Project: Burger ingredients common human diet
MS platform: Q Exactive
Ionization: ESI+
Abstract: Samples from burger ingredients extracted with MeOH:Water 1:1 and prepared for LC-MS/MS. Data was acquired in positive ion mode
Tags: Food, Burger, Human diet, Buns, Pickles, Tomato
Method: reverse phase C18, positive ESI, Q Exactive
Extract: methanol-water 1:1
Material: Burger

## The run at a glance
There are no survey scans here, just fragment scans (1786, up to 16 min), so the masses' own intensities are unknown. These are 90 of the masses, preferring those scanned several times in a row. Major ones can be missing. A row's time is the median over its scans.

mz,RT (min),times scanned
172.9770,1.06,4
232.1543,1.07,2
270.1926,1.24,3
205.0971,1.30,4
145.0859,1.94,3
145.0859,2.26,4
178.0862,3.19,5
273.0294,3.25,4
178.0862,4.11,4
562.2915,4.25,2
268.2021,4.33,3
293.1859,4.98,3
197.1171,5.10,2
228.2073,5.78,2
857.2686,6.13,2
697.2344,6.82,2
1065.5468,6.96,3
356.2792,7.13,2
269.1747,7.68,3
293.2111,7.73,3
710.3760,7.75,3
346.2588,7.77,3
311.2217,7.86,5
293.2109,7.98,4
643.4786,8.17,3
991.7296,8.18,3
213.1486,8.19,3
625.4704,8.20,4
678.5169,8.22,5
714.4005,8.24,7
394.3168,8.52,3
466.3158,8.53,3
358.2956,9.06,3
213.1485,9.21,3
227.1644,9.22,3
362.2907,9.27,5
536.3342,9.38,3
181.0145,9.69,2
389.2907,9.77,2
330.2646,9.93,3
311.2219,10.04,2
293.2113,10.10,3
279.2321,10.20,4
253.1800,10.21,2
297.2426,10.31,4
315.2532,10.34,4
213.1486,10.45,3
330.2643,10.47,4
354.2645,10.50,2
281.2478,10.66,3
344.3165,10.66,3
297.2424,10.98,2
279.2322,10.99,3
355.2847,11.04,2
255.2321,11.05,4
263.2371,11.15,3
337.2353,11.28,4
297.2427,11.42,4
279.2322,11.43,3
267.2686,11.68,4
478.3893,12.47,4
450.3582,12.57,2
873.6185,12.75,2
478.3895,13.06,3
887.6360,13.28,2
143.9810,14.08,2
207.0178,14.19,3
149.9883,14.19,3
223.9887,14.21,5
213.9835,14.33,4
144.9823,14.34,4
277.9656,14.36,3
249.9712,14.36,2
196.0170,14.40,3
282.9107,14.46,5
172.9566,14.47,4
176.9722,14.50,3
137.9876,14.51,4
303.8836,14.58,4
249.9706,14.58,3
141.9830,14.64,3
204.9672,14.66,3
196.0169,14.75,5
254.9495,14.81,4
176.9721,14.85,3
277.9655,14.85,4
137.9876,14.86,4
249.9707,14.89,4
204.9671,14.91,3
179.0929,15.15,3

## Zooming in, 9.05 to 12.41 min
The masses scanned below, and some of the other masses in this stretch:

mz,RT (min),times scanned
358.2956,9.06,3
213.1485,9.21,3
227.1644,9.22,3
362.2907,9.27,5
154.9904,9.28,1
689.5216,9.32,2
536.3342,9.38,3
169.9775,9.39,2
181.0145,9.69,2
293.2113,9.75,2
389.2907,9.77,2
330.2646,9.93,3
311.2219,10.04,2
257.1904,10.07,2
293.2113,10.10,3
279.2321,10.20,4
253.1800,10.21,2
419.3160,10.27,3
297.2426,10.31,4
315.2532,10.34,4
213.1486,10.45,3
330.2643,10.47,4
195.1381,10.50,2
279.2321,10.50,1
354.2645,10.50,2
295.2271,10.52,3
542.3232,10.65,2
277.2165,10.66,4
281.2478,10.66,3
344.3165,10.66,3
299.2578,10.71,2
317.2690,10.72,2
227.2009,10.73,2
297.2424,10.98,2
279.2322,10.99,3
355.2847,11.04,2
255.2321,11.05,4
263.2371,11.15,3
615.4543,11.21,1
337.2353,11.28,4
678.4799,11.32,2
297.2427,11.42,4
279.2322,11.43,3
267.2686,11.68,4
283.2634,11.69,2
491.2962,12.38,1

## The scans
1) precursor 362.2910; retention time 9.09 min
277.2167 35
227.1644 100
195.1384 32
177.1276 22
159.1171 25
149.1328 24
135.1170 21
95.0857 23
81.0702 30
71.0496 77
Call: Ion formula C19H40NO5+; adduct and structure open. Class: Fatty Acyls.
Peak assignments:
277.2167 C18H29O2+
195.1384 C12H19O2+
177.1276 C12H17O+
159.1171 C12H15+
149.1328 C11H17+
135.1170 C10H15+
95.0857 C7H11+
81.0702 C6H9+
71.0496 C4H7O+

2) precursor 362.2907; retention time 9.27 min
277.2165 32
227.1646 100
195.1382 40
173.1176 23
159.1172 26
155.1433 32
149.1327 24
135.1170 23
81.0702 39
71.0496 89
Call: Ion formula C19H40NO5+; adduct and structure open. Class: Fatty Acyls.
Peak assignments:
277.2165 C18H29O2+
195.1382 C12H19O2+
173.1176 C9H17O3+ loss of C10H23NO2
159.1172 C12H15+
155.1433 C10H19O+
149.1327 C11H17+
135.1170 C10H15+
81.0702 C6H9+
71.0496 C4H7O+

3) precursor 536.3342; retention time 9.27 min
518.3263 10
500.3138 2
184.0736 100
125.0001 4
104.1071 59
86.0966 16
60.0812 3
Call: A weak lead: LPC 18:2;O, C26H50NO8P, [M+H]+.
Peak assignments:
518.3263 C26H49NO7P+ loss of H2O
184.0736 C5H15NO4P+
104.1071 C5H14NO+
86.0966 C5H12N+

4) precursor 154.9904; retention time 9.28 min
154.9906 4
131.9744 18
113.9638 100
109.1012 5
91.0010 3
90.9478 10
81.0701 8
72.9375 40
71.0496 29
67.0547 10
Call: Reads as inorganic or metal-containing ion.

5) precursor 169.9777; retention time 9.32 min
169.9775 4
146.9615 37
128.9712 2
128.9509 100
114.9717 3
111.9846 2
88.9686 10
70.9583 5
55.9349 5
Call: Reads as inorganic or metal-containing ion.

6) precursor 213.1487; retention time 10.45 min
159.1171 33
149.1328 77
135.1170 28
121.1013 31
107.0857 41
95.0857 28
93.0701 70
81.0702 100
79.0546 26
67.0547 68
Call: Ion formula C12H21O3+; adduct and structure open.
Peak assignments:
159.1171 C12H15+ loss of 3 H2O
149.1328 C11H17+ loss of CH2O2 + H2O
135.1170 C10H15+ loss of C2H6O3
121.1013 C9H13+ loss of C3H8O3
107.0857 C8H11+ loss of C4H10O3
95.0857 C7H11+ loss of C5H10O3
93.0701 C7H9+ loss of C5H12O3
81.0702 C6H9+ loss of C6H12O3
79.0546 C6H7+ loss of C6H14O3
67.0547 C5H7+ loss of C7H14O3

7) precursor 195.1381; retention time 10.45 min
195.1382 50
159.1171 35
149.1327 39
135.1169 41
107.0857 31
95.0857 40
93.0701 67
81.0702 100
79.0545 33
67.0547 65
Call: Ion formula C12H19O2+; adduct and structure open.
Peak assignments:
195.1382 C12H19O2+ (precursor)
159.1171 C12H15+ loss of 2 H2O
149.1327 C11H17+ loss of CH2O2
135.1169 C10H15+ loss of C2H4O2
107.0857 C8H11+ loss of C4H8O2
95.0857 C7H11+ loss of C5H8O2
93.0701 C7H9+ loss of C5H10O2
81.0702 C6H9+ loss of C6H10O2
79.0545 C6H7+ loss of C6H12O2
67.0547 C5H7+ loss of C7H12O2

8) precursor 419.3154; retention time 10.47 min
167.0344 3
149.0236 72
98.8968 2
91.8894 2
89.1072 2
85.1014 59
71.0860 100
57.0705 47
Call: The ion is best explained as C26H43O4+.
Peak assignments:
149.0236 C8H5O3+
85.1014 C6H13+
71.0860 C5H11+
57.0705 C4H9+

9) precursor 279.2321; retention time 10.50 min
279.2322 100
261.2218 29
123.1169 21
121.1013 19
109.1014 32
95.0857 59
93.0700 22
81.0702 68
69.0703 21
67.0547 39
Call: Ion formula C18H31O2+; adduct and structure open. Class: Fatty Acyls.
Peak assignments:
279.2322 C18H31O2+ (precursor)
261.2218 C18H29O+ loss of H2O
123.1169 C9H15+ loss of C9H16O2
121.1013 C9H13+ loss of C9H18O2
109.1014 C8H13+ loss of C10H18O2
95.0857 C7H11+ loss of C11H20O2
93.0700 C7H9+ loss of C11H22O2
81.0702 C6H9+ loss of C12H22O2
69.0703 C5H9+
67.0547 C5H7+

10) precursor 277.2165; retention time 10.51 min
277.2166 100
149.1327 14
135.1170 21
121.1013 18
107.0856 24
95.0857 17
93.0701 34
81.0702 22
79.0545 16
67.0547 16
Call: Ion formula C18H29O2+; adduct and structure open.
Peak assignments:
277.2166 C18H29O2+ (precursor)
149.1327 C11H17+ loss of C7H12O2
135.1170 C10H15+ loss of C8H14O2
121.1013 C9H13+ loss of C9H16O2
107.0856 C8H11+ loss of C10H18O2
95.0857 C7H11+ loss of C11H18O2
93.0701 C7H9+ loss of C11H20O2
81.0702 C6H9+ loss of C12H20O2
79.0545 C6H7+ loss of C12H22O2
67.0547 C5H7+

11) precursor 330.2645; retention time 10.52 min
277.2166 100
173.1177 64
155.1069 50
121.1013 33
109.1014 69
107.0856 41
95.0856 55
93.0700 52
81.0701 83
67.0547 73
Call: Likely formula C18H32O4 ([M+NH4]+, ion C18H36NO4+).
Peak assignments:
277.2166 C18H29O2+ loss of 2 H2O + NH3
173.1177 C9H17O3+ loss of C9H19NO
155.1069 C9H15O2+ loss of C9H21NO2
121.1013 C9H13+
109.1014 C8H13+
107.0856 C8H11+
95.0856 C7H11+
93.0700 C7H9+
81.0701 C6H9+
67.0547 C5H7+

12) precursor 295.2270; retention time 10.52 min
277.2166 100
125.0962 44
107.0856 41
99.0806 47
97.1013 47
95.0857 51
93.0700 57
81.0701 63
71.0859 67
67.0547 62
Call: Ion formula C18H31O3+; adduct and structure open.
Peak assignments:
277.2166 C18H29O2+ loss of H2O
125.0962 C8H13O+ loss of C10H18O2
107.0856 C8H11+ loss of C10H20O3
99.0806 C6H11O+ loss of C12H20O2
97.1013 C7H13+ loss of C11H18O3
95.0857 C7H11+
93.0700 C7H9+
81.0701 C6H9+
71.0859 C5H11+
67.0547 C5H7+

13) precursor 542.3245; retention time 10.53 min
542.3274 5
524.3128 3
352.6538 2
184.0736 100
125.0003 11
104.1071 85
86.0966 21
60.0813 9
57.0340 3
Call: Level 3: LPC 20:5 | C28H48NO7P | [M+H]+.
Peak assignments:
542.3274 C28H49NO7P+ (precursor)
184.0736 C5H15NO4P+
125.0003 C2H6O4P+
104.1071 C5H14NO+
86.0966 C5H12N+
60.0813 C3H10N+

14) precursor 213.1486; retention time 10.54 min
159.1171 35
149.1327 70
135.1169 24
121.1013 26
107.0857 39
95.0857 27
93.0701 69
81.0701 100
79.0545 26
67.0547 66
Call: Ion formula C12H21O3+; adduct and structure open.
Peak assignments:
159.1171 C12H15+ loss of 3 H2O
149.1327 C11H17+ loss of CH2O2 + H2O
135.1169 C10H15+ loss of C2H6O3
121.1013 C9H13+ loss of C3H8O3
107.0857 C8H11+ loss of C4H10O3
95.0857 C7H11+ loss of C5H10O3
93.0701 C7H9+ loss of C5H12O3
81.0701 C6H9+ loss of C6H12O3
79.0545 C6H7+ loss of C6H14O3
67.0547 C5H7+ loss of C7H14O3

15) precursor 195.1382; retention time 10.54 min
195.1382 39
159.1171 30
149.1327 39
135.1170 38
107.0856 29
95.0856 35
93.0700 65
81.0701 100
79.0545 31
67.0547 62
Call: Ion formula C12H19O2+; adduct and structure open.
Peak assignments:
195.1382 C12H19O2+ (precursor)
159.1171 C12H15+ loss of 2 H2O
149.1327 C11H17+ loss of CH2O2
135.1170 C10H15+ loss of C2H4O2
107.0856 C8H11+ loss of C4H8O2
95.0856 C7H11+ loss of C5H8O2
93.0700 C7H9+ loss of C5H10O2
81.0701 C6H9+ loss of C6H10O2
79.0545 C6H7+ loss of C6H12O2
67.0547 C5H7+ loss of C7H12O2

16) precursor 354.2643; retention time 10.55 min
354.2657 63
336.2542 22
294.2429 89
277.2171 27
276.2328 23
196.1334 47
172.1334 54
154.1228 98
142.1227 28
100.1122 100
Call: Ion formula C20H36NO4+; adduct and structure open.
Peak assignments:
354.2657 C20H36NO4+ (precursor)
336.2542 C20H34NO3+ loss of H2O
294.2429 C18H32NO2+ loss of C2H4O2
277.2171 C18H29O2+ loss of C2H7NO2
276.2328 C18H30NO+ loss of C2H6O3
196.1334 C11H18NO2+ loss of C9H18O2
172.1334 C9H18NO2+ loss of C11H18O2
154.1228 C9H16NO+
142.1227 C8H16NO+
100.1122 C6H14N+

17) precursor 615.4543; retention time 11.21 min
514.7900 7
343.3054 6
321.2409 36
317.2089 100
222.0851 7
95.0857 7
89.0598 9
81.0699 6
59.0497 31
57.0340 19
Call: Low-mass fragments fit 95.0857 C7H11+, 89.0598 C4H9O2+, 81.0699 C6H9+, 59.0497 C3H7O+, 57.0340 C3H5O+.

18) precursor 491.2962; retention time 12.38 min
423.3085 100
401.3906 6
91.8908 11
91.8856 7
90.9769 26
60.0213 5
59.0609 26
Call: Ranked ion formulas (unconfirmed): C23H43N2O9+, score 0.16. Low-mass fragments fit 59.0609 C2H7N2+.

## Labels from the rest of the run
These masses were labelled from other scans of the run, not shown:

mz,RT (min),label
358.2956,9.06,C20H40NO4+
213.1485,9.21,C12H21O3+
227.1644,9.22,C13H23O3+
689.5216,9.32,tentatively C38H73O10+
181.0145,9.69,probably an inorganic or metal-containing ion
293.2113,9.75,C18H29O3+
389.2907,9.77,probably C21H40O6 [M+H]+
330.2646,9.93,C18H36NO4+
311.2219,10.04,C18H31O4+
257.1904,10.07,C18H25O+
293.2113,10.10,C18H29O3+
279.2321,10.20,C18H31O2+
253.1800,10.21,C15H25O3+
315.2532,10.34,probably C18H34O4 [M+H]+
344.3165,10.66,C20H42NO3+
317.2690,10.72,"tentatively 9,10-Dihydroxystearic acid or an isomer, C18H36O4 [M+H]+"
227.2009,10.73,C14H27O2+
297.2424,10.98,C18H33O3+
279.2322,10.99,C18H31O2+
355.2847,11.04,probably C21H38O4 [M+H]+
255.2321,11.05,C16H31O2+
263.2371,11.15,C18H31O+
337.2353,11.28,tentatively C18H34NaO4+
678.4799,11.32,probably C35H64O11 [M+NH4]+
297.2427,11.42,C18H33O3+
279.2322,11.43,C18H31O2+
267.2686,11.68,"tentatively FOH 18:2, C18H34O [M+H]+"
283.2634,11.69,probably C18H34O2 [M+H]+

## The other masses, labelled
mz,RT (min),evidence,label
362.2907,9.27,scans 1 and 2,C19H40NO5+
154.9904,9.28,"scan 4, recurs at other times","probably an inorganic or metal-containing ion (perhaps background, or a peak's tail)"
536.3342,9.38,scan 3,"tentatively LPC 18:2;O, C26H50NO8P [M+H]+"
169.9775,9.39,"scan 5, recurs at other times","probably an inorganic or metal-containing ion (perhaps background, or a peak's tail)"
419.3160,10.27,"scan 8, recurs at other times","C26H43O4+ (perhaps background, or a peak's tail)"
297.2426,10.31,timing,probably [M+H-H2O]+ of the molecule that gives 315.2532 (C18H34O4)
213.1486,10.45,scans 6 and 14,C12H21O3+
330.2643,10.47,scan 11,probably C18H32O4 [M+NH4]+
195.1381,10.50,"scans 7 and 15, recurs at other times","C12H19O2+ (perhaps background, or a peak's tail)"
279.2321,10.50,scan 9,C18H31O2+
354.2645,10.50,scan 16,C20H36NO4+
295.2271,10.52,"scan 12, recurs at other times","C18H31O3+ (perhaps background, or a peak's tail)"
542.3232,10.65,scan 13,"LPC 20:5, C28H48NO7P [M+H]+"
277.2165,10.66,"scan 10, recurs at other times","C18H29O2+ (perhaps background, or a peak's tail)"
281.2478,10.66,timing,"probably [M+H-2H2O]+ of the molecule that gives 317.2690 (tentatively 9,10-Dihydroxystearic acid or an isomer)"
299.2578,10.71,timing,"probably [M+H-H2O]+ of the molecule that gives 317.2690 (tentatively 9,10-Dihydroxystearic acid or an isomer)"
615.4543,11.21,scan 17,unlabelled
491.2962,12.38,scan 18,unlabelled

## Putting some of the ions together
- At 10.34 min, 2 masses probably come from one molecule, C18H34O4: 315.2532 [M+H]+ and 297.2426 [M+H-H2O]+.
- At 10.72 min, 3 masses probably come from one molecule, tentatively 9,10-Dihydroxystearic acid or an isomer (C18H36O4): 317.2690 [M+H]+, 299.2578 [M+H-H2O]+ and 281.2478 [M+H-2H2O]+.